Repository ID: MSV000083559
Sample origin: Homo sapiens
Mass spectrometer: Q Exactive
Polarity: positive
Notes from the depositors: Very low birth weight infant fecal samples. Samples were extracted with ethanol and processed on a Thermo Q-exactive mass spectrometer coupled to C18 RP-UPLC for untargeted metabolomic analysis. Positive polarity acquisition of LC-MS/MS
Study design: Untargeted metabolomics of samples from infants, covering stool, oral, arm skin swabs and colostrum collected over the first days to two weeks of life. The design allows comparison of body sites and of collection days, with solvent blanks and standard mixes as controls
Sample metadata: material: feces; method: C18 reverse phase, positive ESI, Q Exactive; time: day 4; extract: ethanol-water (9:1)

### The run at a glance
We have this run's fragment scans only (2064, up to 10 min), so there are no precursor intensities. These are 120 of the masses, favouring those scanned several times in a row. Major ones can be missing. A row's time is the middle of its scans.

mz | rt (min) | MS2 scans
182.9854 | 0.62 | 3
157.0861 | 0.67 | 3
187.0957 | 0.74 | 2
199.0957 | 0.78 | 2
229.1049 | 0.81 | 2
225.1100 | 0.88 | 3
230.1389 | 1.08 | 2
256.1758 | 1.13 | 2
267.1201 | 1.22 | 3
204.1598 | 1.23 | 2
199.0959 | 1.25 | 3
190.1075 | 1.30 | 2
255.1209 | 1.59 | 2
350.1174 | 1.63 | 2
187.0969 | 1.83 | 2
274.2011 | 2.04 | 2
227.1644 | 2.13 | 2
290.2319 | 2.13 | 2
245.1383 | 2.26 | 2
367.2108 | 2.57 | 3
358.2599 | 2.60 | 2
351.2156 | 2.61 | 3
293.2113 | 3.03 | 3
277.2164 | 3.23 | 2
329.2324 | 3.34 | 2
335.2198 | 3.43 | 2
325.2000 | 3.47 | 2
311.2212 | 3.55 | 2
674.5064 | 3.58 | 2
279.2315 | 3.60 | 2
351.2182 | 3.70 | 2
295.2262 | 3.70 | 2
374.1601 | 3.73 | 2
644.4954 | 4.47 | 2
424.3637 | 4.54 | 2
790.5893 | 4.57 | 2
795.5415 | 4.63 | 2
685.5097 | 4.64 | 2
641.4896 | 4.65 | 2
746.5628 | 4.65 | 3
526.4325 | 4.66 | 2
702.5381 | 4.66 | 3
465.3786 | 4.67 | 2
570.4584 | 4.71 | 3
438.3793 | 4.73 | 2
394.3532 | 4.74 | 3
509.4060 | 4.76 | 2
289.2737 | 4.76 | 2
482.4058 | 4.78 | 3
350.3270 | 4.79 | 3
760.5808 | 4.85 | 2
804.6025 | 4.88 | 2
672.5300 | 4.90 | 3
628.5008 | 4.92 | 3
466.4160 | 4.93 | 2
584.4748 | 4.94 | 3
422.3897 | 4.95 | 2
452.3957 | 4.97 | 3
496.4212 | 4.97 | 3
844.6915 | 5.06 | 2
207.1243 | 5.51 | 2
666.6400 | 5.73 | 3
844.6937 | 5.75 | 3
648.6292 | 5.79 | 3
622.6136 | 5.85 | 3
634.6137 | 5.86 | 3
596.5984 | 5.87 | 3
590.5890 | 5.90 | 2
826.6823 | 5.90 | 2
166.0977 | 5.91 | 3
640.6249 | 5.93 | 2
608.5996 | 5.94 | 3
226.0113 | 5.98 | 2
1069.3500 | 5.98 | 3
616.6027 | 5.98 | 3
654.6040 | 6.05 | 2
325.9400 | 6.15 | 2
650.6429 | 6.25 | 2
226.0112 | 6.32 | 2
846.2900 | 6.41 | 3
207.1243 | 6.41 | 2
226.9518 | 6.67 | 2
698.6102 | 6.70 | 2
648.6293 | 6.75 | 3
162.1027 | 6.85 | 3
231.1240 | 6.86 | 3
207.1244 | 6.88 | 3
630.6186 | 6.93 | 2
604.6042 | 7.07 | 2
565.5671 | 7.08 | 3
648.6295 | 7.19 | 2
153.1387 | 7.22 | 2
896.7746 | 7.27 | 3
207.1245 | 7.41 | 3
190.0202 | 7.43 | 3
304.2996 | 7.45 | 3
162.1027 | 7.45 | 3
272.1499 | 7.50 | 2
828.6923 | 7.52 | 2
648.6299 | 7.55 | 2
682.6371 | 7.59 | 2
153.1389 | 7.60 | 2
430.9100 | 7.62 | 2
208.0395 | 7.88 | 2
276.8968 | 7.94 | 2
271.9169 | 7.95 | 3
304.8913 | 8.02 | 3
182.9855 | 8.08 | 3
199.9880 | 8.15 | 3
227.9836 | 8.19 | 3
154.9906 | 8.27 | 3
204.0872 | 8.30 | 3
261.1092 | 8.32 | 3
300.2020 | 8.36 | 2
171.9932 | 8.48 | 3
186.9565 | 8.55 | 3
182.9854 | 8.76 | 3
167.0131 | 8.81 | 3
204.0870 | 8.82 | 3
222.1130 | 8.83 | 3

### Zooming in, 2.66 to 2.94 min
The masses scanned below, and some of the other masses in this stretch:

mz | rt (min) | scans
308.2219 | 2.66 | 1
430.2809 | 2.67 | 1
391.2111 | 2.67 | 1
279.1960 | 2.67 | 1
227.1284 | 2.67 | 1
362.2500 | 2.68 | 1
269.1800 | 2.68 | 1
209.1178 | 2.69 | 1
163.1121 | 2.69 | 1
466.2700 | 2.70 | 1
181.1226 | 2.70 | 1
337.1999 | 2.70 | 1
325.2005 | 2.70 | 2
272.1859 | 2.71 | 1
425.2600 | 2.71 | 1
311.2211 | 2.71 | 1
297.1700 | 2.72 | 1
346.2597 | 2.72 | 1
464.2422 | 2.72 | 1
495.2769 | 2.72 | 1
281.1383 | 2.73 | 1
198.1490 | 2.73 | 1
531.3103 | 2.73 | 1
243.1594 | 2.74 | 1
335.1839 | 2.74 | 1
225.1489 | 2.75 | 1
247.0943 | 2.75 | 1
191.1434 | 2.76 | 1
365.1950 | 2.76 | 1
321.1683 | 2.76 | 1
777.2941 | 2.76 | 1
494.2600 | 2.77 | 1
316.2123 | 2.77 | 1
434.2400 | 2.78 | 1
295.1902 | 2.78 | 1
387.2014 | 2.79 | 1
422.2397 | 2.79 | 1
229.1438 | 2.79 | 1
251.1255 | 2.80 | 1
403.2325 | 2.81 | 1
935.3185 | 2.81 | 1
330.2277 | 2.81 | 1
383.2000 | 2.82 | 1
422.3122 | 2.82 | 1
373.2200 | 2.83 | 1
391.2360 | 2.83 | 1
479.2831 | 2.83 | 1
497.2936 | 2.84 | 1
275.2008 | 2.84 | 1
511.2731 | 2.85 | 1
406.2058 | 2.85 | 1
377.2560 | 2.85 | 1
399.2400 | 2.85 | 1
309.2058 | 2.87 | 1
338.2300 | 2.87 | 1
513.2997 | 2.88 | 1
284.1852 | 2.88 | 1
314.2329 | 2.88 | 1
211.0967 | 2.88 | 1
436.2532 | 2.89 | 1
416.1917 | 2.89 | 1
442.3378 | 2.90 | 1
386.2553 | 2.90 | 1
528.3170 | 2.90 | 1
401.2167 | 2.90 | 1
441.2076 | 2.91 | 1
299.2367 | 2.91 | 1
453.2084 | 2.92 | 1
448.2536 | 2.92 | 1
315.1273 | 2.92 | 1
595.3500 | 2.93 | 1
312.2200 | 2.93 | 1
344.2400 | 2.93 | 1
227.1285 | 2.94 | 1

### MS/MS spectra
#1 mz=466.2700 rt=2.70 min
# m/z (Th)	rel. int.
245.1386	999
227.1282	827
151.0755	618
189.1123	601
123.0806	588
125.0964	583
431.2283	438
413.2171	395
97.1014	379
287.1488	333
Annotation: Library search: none. No confident formula. By mass alone: 97.1014 C7H13+.

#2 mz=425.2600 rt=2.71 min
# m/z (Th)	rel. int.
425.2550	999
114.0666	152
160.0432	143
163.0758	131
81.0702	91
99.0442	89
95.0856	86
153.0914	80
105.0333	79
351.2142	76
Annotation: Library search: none. No confident formula. By mass alone: 95.0856 C7H11+, 81.0702 C6H9+.

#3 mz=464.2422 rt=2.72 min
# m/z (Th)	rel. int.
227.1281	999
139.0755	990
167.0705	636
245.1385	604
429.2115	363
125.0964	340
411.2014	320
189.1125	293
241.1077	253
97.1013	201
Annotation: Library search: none. No confident formula. By mass alone: 97.1013 C7H13+.

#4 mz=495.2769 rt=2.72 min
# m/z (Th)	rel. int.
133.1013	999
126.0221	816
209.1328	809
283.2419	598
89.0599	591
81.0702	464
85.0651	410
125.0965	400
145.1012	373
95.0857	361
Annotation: Tentative composition C27H43O6S+. (p = 0.69).
Peak assignments: 283.2419 = C21H31+; 209.1328 = C16H17+; 145.1012 = C11H13+; 133.1013 = C10H13+; 125.0965 = C8H13O+; 95.0857 = C7H11+; 85.0651 = C5H9O+; 81.0702 = C6H9+

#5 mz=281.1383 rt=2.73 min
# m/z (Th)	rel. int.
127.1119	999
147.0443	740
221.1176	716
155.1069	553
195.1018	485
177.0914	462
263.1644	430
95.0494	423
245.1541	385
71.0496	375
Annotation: C15H21O5+; most likely C15H20O5 as [M+H]+. No structure assigned. (p = 0.75).
Peak assignments: 221.1176 = C13H17O3+ loss of C2H4O2; 195.1018 = C11H15O3+ loss of C4H6O2; 177.0914 = C11H13O2+; 155.1069 = C9H15O2+; 147.0443 = C9H7O2+; 127.1119 = C8H15O+; 95.0494 = C6H7O+; 71.0496 = C4H7O+
Chance of each structure for C15H20O5 [M+H]+: 0.31 Phaseic acid, CC(C=CC1(O)C2(C)COC1(C)CC(=O)C2)=CC(=O)O; 0.69 not listed

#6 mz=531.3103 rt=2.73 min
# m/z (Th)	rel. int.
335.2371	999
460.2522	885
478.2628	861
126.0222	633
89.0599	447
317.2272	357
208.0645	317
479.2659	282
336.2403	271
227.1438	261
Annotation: C26H47N2O7S+; most likely C26H43NO7S as [M+NH4]+. No structure assigned. (p = 0.88). Class: Steroids and steroid derivatives.
Peak assignments: 478.2628 = C26H40NO5S+ loss of 2 H2O + NH3; 460.2522 = C26H38NO4S+; 227.1438 = C16H19O+; 208.0645 = C7H14NO4S+; 126.0222 = C2H8NO3S+
Chance of each structure for C26H43NO7S [M+NH4]+: 0.39 7-oxo-taurodeoxycholate, CC(CCC(=O)NCCS(=O)(=O)O)C1CCC2C3C(=O)CC4CC(O)CCC4(C)C3CC(O)C12C; 0.61 not listed

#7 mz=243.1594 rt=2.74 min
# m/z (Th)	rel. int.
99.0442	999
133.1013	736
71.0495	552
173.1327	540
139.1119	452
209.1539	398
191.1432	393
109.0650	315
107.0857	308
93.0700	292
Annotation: C13H23O4+; most likely C13H22O4 as [M+H]+. No structure assigned. (p = 0.89).
Peak assignments: 139.1119 = C9H15O+; 133.1013 = C10H13+; 109.0650 = C7H9O+; 107.0857 = C8H11+; 99.0442 = C5H7O2+; 93.0700 = C7H9+; 71.0495 = C4H7O+

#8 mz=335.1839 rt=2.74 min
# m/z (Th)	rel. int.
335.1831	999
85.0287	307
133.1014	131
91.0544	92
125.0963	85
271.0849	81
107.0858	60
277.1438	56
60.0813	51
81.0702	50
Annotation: C17H28NaO5+; most likely C17H28O5 as [M+Na]+. No structure assigned. (p = 0.73).
Peak assignments: 335.1831 = precursor; 133.1014 = C10H13+; 125.0963 = C8H13O+; 107.0858 = C8H11+; 91.0544 = C7H7+; 85.0287 = C4H5O2+; 81.0702 = C6H9+
Chance of each structure for C17H28O5 [M+Na]+: 0.09 Arteether, CCOC1OC2OC3(C)CCC4C(C)CCC(C1C)C24OO3; 0.06 C=CCC1(C)C2OC(C)(C)OC2OC1(C)C1COC(C)(C)O1; 0.85 not listed

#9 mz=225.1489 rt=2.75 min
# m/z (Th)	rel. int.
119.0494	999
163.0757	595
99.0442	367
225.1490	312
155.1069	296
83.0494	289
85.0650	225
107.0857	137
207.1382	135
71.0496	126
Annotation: Elutes with scan 7, and together they fit one molecule, C13H22O4, as [M+H]+ there and [M+H-H2O]+ here. The ion is then C13H21O3+.
Peak assignments: 225.1490 = precursor; 207.1382 = C13H19O2+ loss of H2O; 163.0757 = C10H11O2+; 155.1069 = C9H15O2+ loss of C4H6O; 119.0494 = C8H7O+; 107.0857 = C8H11+; 99.0442 = C5H7O2+; 85.0650 = C5H9O+; 83.0494 = C5H7O+; 71.0496 = C4H7O+

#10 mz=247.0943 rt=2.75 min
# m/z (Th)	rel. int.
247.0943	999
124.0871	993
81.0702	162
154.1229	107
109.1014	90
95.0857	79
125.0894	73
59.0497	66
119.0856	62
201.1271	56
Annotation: Tentative composition C12H16NaO4+.

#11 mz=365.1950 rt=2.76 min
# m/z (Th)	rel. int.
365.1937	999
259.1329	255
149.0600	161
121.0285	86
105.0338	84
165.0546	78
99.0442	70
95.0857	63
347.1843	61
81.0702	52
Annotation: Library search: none. Ranked ion formulas (unconfirmed): C20H29O6+ 0.87. The first would be C20H28O6 as [M+H]+. Under C20H29O6+: fragments: 347.1843 C20H27O5+, 259.1329 C16H19O3+, 165.0546 C9H9O3+, 149.0600 C9H9O2+, 121.0285 C7H5O2+, 105.0338 C7H5O+, 99.0442 C5H7O2+, 95.0857 C7H11+, 81.0702 C6H9+. Losses from the precursor: H2O to 347.1843.

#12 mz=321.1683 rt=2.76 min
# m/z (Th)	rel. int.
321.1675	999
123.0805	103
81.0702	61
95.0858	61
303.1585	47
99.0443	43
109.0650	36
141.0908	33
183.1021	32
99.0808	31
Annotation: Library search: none. Ranked ion formulas (unconfirmed): C18H25O5+ 0.85. The first would be C18H24O5 as [M+H]+. Under C18H25O5+: peaks explained: 303.1585 C18H23O4+, 183.1021 C10H15O3+, 141.0908 C8H13O2+, 123.0805 C8H11O+, 109.0650 C7H9O+, 99.0808 C6H11O+, 99.0443 C5H7O2+, 95.0858 C7H11+, 81.0702 C6H9+. Losses from the precursor: H2O to 303.1585.

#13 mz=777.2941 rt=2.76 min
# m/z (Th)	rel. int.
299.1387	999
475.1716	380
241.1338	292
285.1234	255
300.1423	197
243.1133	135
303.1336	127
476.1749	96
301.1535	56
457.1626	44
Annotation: C39H45N4O13+; most likely C39H44N4O13 as [M+H]+. No structure assigned. (p = 0.76). Class: Tetrapyrroles and derivatives.
Peak assignments: 475.1716 = C23H27N2O9+; 303.1336 = C16H19N2O4+; 301.1535 = C17H21N2O3+; 299.1387 = C17H19N2O3+; 285.1234 = C16H17N2O3+; 243.1133 = C14H15N2O2+; 241.1338 = C15H17N2O+

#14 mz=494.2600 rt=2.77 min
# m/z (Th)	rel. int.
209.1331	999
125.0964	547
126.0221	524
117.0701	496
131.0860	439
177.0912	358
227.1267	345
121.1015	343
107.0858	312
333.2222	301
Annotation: Tentative composition C22H40NO11+. This scan alone may not settle the call. (p = 0.73).
Peak assignments: 227.1267 = C12H19O4+; 209.1331 = C16H17+; 177.0912 = C11H13O2+; 131.0860 = C10H11+; 125.0964 = C8H13O+; 121.1015 = C9H13+; 117.0701 = C9H9+; 107.0858 = C8H11+

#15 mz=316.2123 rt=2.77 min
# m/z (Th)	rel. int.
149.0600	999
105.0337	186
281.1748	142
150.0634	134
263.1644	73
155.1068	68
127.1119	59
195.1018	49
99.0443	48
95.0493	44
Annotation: Tentative composition C16H30NO5+. (p = 0.83).
Peak assignments: 281.1748 = C16H25O4+ loss of H2O + NH3; 263.1644 = C16H23O3+ loss of 2 H2O + NH3; 155.1068 = C9H15O2+; 149.0600 = C9H9O2+; 127.1119 = C8H15O+; 105.0337 = C7H5O+; 99.0443 = C5H7O2+; 95.0493 = C6H7O+

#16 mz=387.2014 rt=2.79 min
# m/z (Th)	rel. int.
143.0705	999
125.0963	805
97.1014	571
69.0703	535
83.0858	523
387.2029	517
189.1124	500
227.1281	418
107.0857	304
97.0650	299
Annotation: C19H31O8+; most likely C19H30O8 as [M+H]+. No structure assigned. This scan alone may not settle the call. (p = 0.71).
Peak assignments: 387.2029 = precursor; 227.1281 = C12H19O4+; 189.1124 = C9H17O4+; 143.0705 = C7H11O3+; 125.0963 = C8H13O+; 107.0857 = C8H11+; 97.1014 = C7H13+; 97.0650 = C6H9O+; 83.0858 = C6H11+; 69.0703 = C5H9+

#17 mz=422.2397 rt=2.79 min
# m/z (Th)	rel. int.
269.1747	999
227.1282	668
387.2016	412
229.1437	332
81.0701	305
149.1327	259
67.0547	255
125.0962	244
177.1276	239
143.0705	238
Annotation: Tentative composition C19H36NO9+.
Peak assignments: 387.2016 = C19H31O8+ loss of H2O + NH3; 269.1747 = C15H25O4+; 229.1437 = C12H21O4+; 227.1282 = C12H19O4+; 177.1276 = C12H17O+; 149.1327 = C11H17+; 143.0705 = C7H11O3+; 125.0962 = C8H13O+; 81.0701 = C6H9+; 67.0547 = C5H7+

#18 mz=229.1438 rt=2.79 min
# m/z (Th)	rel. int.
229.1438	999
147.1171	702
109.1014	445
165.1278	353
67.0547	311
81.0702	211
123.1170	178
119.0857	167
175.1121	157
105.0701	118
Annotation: A weak lead: FA 12:2;O2, C12H20O4, [M+H]+. (p = 0.68).
Peak assignments: 229.1438 = precursor; 175.1121 = C12H15O+ loss of 3 H2O; 165.1278 = C11H17O+ loss of CH2O2 + H2O; 147.1171 = C11H15+; 123.1170 = C9H15+; 119.0857 = C9H11+; 109.1014 = C8H13+; 105.0701 = C8H9+; 81.0702 = C6H9+; 67.0547 = C5H7+

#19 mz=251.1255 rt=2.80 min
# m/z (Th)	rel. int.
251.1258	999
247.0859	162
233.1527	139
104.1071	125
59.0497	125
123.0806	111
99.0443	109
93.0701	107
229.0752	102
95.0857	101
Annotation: Elutes with scan 18, and together they fit one molecule, C12H20O4, as [M+H]+ there and [M+Na]+ here. That would make the ion C12H20NaO4+.
Peak assignments: 251.1258 = precursor; 123.0806 = C8H11O+; 99.0443 = C5H7O2+; 95.0857 = C7H11+; 93.0701 = C7H9+; 59.0497 = C3H7O+

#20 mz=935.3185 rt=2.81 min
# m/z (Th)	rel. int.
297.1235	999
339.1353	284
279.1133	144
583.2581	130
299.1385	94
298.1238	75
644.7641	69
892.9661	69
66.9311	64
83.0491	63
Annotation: C45H51N4O18+; most likely C45H50N4O18 as [M+H]+. No structure assigned. (p = 0.83). Class: Tetrapyrroles and derivatives.
Peak assignments: 339.1353 = C19H19N2O4+; 299.1385 = C17H19N2O3+; 297.1235 = C17H17N2O3+; 279.1133 = C17H15N2O2+; 83.0491 = C5H7O+

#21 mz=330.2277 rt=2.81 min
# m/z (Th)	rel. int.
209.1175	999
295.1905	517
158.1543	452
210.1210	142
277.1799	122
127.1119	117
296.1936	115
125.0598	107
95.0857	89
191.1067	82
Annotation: Comes out with scan 8, and the two masses fit one molecule, C17H28O5, as [M+Na]+ there and [M+NH4]+ here. That would make the ion C17H32NO5+.
Peak assignments: 295.1905 = C17H27O4+ loss of H2O + NH3; 277.1799 = C17H25O3+ loss of 2 H2O + NH3; 158.1543 = C9H20NO+; 127.1119 = C8H15O+; 125.0598 = C7H9O2+; 95.0857 = C7H11+

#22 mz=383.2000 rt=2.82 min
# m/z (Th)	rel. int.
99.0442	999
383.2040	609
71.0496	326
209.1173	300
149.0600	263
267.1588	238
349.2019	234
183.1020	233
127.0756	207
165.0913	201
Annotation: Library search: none. No confident formula. By mass alone: 71.0496 C4H7O+.

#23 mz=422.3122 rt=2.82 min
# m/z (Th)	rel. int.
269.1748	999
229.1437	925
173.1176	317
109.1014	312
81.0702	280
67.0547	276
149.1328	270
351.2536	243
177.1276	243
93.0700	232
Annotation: Ion formula C21H44NO7+; adduct and structure open. (p = 0.97). Class: Fatty Acyls.
Peak assignments: 351.2536 = C21H35O4+; 229.1437 = C12H21O4+; 177.1276 = C12H17O+; 173.1176 = C9H17O3+; 149.1328 = C11H17+; 109.1014 = C8H13+; 93.0700 = C7H9+; 81.0702 = C6H9+; 67.0547 = C5H7+

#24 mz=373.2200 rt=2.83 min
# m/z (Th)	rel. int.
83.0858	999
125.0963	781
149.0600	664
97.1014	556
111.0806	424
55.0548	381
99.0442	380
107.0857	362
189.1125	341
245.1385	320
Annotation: Tentative composition C19H33O7+. (p = 0.88).
Peak assignments: 245.1385 = C12H21O5+; 189.1125 = C9H17O4+; 149.0600 = C9H9O2+; 125.0963 = C8H13O+; 111.0806 = C7H11O+; 107.0857 = C8H11+; 99.0442 = C5H7O2+; 97.1014 = C7H13+; 83.0858 = C6H11+; 55.0548 = C4H7+

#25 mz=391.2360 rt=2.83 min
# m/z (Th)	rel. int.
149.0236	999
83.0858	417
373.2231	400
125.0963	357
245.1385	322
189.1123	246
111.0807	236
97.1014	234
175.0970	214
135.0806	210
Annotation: Tentative composition C19H35O8+.
Peak assignments: 373.2231 = C19H33O7+ loss of H2O; 245.1385 = C12H21O5+; 189.1123 = C9H17O4+; 175.0970 = C8H15O4+; 149.0236 = C8H5O3+; 135.0806 = C9H11O+; 125.0963 = C8H13O+; 111.0807 = C7H11O+; 97.1014 = C7H13+; 83.0858 = C6H11+

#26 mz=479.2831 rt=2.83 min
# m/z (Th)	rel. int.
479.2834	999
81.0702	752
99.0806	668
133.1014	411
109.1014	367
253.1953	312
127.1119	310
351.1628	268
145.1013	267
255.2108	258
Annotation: Tentative composition C27H43O5S+. (p = 0.56).
Peak assignments: 479.2834 = precursor; 351.1628 = C19H27O4S+; 255.2108 = C19H27+; 253.1953 = C19H25+; 145.1013 = C11H13+; 133.1014 = C10H13+; 127.1119 = C8H15O+; 109.1014 = C8H13+; 99.0806 = C6H11O+; 81.0702 = C6H9+

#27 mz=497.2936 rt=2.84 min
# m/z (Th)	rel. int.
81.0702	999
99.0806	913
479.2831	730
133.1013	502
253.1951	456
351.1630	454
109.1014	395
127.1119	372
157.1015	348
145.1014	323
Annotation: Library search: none. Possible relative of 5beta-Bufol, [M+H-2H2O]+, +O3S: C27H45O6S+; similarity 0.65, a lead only. Ranked ion formulas (unconfirmed): C27H45O6S+ 0.68; C30H42ClN2O2+ 0.20. Under C27H45O6S+: peaks explained: 479.2831 C27H43O5S+, 351.1630 C19H27O4S+, 253.1951 C19H25+, 157.1015 C12H13+, 145.1014 C11H13+, 133.1013 C10H13+, 127.1119 C8H15O+, 109.1014 C8H13+, 99.0806 C6H11O+, 81.0702 C6H9+. Losses from the precursor: H2O to 479.2831.

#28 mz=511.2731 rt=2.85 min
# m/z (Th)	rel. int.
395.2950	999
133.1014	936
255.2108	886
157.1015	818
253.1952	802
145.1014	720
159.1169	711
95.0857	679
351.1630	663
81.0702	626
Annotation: C27H43O7S+; most likely C27H42O7S as [M+H]+. No structure assigned. (p = 0.86).
Peak assignments: 351.1630 = C19H27O4S+; 255.2108 = C19H27+; 253.1952 = C19H25+; 159.1169 = C12H15+; 157.1015 = C12H13+; 145.1014 = C11H13+; 133.1014 = C10H13+; 95.0857 = C7H11+; 81.0702 = C6H9+

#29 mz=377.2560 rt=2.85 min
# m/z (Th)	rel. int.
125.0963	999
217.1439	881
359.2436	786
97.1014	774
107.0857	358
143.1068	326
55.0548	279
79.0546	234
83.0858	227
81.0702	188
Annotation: Tentative composition C19H37O7+. This scan alone may not settle the call. (p = 0.72).
Peak assignments: 359.2436 = C19H35O6+ loss of H2O; 217.1439 = C11H21O4+; 143.1068 = C8H15O2+; 125.0963 = C8H13O+; 107.0857 = C8H11+; 97.1014 = C7H13+; 83.0858 = C6H11+; 81.0702 = C6H9+; 79.0546 = C6H7+; 55.0548 = C4H7+

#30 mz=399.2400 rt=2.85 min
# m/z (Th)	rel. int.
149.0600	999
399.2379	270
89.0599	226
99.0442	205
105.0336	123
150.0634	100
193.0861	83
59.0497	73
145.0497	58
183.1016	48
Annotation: Tentative composition C21H35O7+. (p = 0.57).
Peak assignments: 399.2379 = precursor; 193.0861 = C11H13O3+; 183.1016 = C10H15O3+; 149.0600 = C9H9O2+; 145.0497 = C6H9O4+; 105.0336 = C7H5O+; 99.0442 = C5H7O2+; 89.0599 = C4H9O2+; 59.0497 = C3H7O+
Chance of each structure for C21H34O7 [M+H]+: 0.46 CCCCOCCOCCOCCOCCOCCOC(=O)c1ccccc1; 0.54 not listed

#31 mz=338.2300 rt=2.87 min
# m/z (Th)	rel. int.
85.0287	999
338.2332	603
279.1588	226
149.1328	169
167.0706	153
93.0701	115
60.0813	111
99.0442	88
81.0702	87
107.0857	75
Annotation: A weak lead: CAR 12:3, C19H31NO4, [M+H]+. (p = 0.50).
Peak assignments: 338.2332 = precursor; 279.1588 = C16H23O4+ loss of C3H9N; 167.0706 = C9H11O3+; 149.1328 = C11H17+; 107.0857 = C8H11+; 99.0442 = C5H7O2+; 93.0701 = C7H9+; 85.0287 = C4H5O2+; 81.0702 = C6H9+; 60.0813 = C3H10N+

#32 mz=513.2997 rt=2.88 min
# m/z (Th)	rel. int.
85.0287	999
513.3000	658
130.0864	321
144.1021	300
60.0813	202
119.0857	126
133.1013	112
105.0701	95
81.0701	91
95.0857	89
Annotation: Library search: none. Ranked ion formulas (unconfirmed): C26H45N2O6S+ 0.29. By mass alone: 133.1013 C10H13+, 119.0857 C9H11+, 105.0701 C8H9+, 95.0857 C7H11+, 85.0287 C4H5O2+, 81.0701 C6H9+, 60.0813 C3H10N+. Possible markers: 85.0287 (the acylcarnitine marker).

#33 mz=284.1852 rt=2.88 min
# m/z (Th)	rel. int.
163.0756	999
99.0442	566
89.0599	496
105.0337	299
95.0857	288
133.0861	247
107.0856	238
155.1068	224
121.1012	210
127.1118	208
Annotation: Tentative composition C15H26NO4+. (p = 0.80).
Peak assignments: 155.1068 = C9H15O2+; 127.1118 = C8H15O+; 121.1012 = C9H13+; 107.0856 = C8H11+; 105.0337 = C7H5O+; 99.0442 = C5H7O2+; 95.0857 = C7H11+

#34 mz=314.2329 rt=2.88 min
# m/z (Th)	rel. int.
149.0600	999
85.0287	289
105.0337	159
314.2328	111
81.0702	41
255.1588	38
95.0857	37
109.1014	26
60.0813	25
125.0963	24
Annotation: Ion formula C17H32NO4+; adduct and structure open. (p = 0.96). Class: Fatty Acyls. This scan alone may not settle the call.
Peak assignments: 314.2328 = precursor; 149.0600 = C9H9O2+; 105.0337 = C7H5O+; 85.0287 = C4H5O2+; 81.0702 = C6H9+

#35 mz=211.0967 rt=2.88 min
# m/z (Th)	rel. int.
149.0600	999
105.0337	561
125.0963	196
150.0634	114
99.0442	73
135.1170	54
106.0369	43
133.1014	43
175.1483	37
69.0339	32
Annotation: Tentatively 2-(2-Hydroxyethoxy)ethyl benzoate, O=C(OCCOCCO)c1ccccc1 or a related isomer (C11H14O4, [M+H]+). (p = 0.52). Class: Benzene and substituted derivatives.
Peak assignments: 149.0600 = C9H9O2+ loss of C2H6O2; 133.1014 = C10H13+ loss of CH2O4; 125.0963 = C8H13O+ loss of C3H2O3; 105.0337 = C7H5O+; 99.0442 = C5H7O2+
Chance of each structure for C11H14O4 [M+H]+: 0.42 2-(2-Hydroxyethoxy)ethyl benzoate, O=C(OCCOCCO)c1ccccc1; 0.58 not listed

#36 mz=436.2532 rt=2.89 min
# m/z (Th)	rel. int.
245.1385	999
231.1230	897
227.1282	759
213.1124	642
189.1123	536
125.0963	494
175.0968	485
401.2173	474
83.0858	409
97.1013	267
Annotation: Tentative composition C20H38NO9+.
Peak assignments: 401.2173 = C20H33O8+ loss of H2O + NH3; 245.1385 = C12H21O5+; 231.1230 = C11H19O5+; 227.1282 = C12H19O4+; 213.1124 = C11H17O4+; 189.1123 = C9H17O4+; 175.0968 = C8H15O4+; 125.0963 = C8H13O+; 97.1013 = C7H13+; 83.0858 = C6H11+

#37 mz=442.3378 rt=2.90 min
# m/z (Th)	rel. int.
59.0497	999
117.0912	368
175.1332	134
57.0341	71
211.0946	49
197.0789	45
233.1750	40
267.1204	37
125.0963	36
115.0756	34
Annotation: [M+NH4]+ of C21H44O8, probably PPG (7), CC(O)COC(C)COC(C)COC(C)COC(C)COC(C)COC(C)CO. (p = 0.70). Class: Organooxygen compounds.
Peak assignments: 175.1332 = C9H19O3+; 117.0912 = C6H13O2+; 59.0497 = C3H7O+; 57.0341 = C3H5O+
Chance of each structure for C21H44O8 [M+NH4]+: 0.70 PPG (7), CC(O)COC(C)COC(C)COC(C)COC(C)COC(C)COC(C)CO; 0.05 CC(O)COCC(C)OCC(C)OCC(C)OCC(C)OCC(C)OCC(C)O; 0.25 not listed

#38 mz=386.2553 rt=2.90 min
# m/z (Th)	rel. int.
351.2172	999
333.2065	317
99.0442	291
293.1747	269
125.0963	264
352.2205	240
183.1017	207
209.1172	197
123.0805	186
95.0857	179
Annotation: Tentative composition C20H36NO6+. (p = 0.85).
Peak assignments: 351.2172 = C20H31O5+ loss of H2O + NH3; 333.2065 = C20H29O4+ loss of 2 H2O + NH3; 293.1747 = C17H25O4+; 209.1172 = C12H17O3+; 183.1017 = C10H15O3+; 125.0963 = C8H13O+; 123.0805 = C8H11O+; 99.0442 = C5H7O2+; 95.0857 = C7H11+

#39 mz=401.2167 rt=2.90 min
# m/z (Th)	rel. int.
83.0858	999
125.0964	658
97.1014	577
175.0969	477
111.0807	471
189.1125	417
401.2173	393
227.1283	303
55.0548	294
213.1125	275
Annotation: Tentative composition C20H33O8+. (p = 0.70).
Peak assignments: 401.2173 = precursor; 227.1283 = C12H19O4+; 213.1125 = C11H17O4+; 189.1125 = C9H17O4+; 175.0969 = C8H15O4+; 125.0964 = C8H13O+; 111.0807 = C7H11O+; 97.1014 = C7H13+; 83.0858 = C6H11+; 55.0548 = C4H7+

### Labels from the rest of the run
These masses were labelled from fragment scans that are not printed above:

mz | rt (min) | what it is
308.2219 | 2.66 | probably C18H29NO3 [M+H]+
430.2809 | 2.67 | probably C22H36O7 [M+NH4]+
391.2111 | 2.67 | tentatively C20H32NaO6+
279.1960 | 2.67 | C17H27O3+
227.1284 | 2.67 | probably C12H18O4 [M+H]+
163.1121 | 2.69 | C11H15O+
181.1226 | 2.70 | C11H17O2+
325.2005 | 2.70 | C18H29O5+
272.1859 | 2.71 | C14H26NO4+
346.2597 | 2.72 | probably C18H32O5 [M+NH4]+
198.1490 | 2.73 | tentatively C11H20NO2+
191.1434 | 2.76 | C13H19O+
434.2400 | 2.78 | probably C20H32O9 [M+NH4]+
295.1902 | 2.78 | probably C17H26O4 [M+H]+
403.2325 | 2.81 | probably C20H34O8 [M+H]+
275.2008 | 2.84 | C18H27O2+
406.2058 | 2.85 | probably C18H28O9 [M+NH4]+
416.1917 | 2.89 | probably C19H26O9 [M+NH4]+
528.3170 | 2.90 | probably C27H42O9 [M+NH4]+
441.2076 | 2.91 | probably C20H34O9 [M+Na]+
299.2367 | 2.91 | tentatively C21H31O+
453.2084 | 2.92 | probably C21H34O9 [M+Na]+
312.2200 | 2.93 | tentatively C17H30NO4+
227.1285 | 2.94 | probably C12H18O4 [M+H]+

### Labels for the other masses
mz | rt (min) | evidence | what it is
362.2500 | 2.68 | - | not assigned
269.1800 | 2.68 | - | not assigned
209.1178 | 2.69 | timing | probably [M+H-H2O]+ of the molecule that gives 227.1284 (C12H18O4)
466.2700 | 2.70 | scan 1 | not assigned
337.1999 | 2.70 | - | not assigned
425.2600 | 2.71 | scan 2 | not assigned
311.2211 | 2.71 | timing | probably [M+H-H2O]+ of the molecule that gives 346.2597 (C18H32O5)
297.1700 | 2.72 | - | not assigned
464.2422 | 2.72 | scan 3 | not assigned
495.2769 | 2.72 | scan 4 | tentatively C27H43O6S+
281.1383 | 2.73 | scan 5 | probably C15H20O5 [M+H]+
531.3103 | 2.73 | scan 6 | probably C26H43NO7S [M+NH4]+
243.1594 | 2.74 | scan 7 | probably C13H22O4 [M+H]+
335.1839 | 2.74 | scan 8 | probably C17H28O5 [M+Na]+
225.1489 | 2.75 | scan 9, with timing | probably [M+H-H2O]+ of the molecule that gives 243.1594 (C13H22O4)
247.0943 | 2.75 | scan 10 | tentatively C12H16NaO4+
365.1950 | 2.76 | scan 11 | not assigned
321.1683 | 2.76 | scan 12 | not assigned
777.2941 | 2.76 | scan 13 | probably C39H44N4O13 [M+H]+
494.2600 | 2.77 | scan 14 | tentatively C22H40NO11+
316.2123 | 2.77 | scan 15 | tentatively C16H30NO5+
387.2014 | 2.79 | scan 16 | probably C19H30O8 [M+H]+
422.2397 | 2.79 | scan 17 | tentatively C19H36NO9+
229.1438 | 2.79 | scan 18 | tentatively FA 12:2;O2, C12H20O4 [M+H]+
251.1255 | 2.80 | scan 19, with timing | probably [M+Na]+ of the molecule that gives 229.1438 (tentatively FA 12:2;O2)
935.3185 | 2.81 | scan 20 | probably C45H50N4O18 [M+H]+
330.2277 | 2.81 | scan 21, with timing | probably [M+NH4]+ of the molecule that gives 335.1839 (C17H28O5)
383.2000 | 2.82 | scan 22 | not assigned
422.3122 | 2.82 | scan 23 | C21H44NO7+
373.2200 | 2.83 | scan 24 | tentatively C19H33O7+
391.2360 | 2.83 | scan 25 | tentatively C19H35O8+
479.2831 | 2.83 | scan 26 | tentatively C27H43O5S+
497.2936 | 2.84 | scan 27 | not assigned
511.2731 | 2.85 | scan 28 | probably C27H42O7S [M+H]+
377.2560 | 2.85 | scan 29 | tentatively C19H37O7+
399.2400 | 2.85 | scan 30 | tentatively C21H35O7+
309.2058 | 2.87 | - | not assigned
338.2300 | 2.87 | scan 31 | tentatively CAR 12:3, C19H31NO4 [M+H]+
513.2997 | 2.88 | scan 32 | not assigned
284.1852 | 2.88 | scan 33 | tentatively C15H26NO4+
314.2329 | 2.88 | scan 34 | probably C17H32NO4+
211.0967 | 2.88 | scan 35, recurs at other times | tentatively 2-(2-Hydroxyethoxy)ethyl benzoate or an isomer, C11H14O4 [M+H]+, usually a lab contaminant (perhaps background, or a peak's tail)
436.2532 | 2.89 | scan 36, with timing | probably [M+NH4]+ of the molecule that gives 441.2076 (C20H34O9)
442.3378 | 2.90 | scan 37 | likely PPG (7), C21H44O8 [M+NH4]+, usually a lab contaminant
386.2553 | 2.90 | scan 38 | tentatively C20H36NO6+
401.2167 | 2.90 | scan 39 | tentatively C20H33O8+
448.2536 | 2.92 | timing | probably [M+NH4]+ of the molecule that gives 453.2084 (C21H34O9)
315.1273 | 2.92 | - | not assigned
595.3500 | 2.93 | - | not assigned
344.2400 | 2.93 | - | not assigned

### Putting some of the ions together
- At 2.67 min, 2 masses probably come from one molecule, C12H18O4: 227.1284 [M+H]+ and 209.1178 [M+H-H2O]+.
- At 2.72 min, 2 masses probably come from one molecule, C18H32O5: 346.2597 [M+NH4]+ and 311.2211 [M+H-H2O]+.
- At 2.74 min, 2 masses probably come from one molecule, C13H22O4: 243.1594 [M+H]+ and 225.1489 [M+H-H2O]+.
- At 2.74 min, 2 masses probably come from one molecule, C17H28O5: 335.1839 [M+Na]+ and 330.2277 [M+NH4]+.
- At 2.79 min, 2 masses probably come from one molecule, tentatively FA 12:2;O2 (C12H20O4): 229.1438 [M+H]+ and 251.1255 [M+Na]+.
- At 2.91 min, 2 masses probably come from one molecule, C20H34O9: 441.2076 [M+Na]+ and 436.2532 [M+NH4]+.
- At 2.92 min, 2 masses probably come from one molecule, C21H34O9: 453.2084 [M+Na]+ and 448.2536 [M+NH4]+.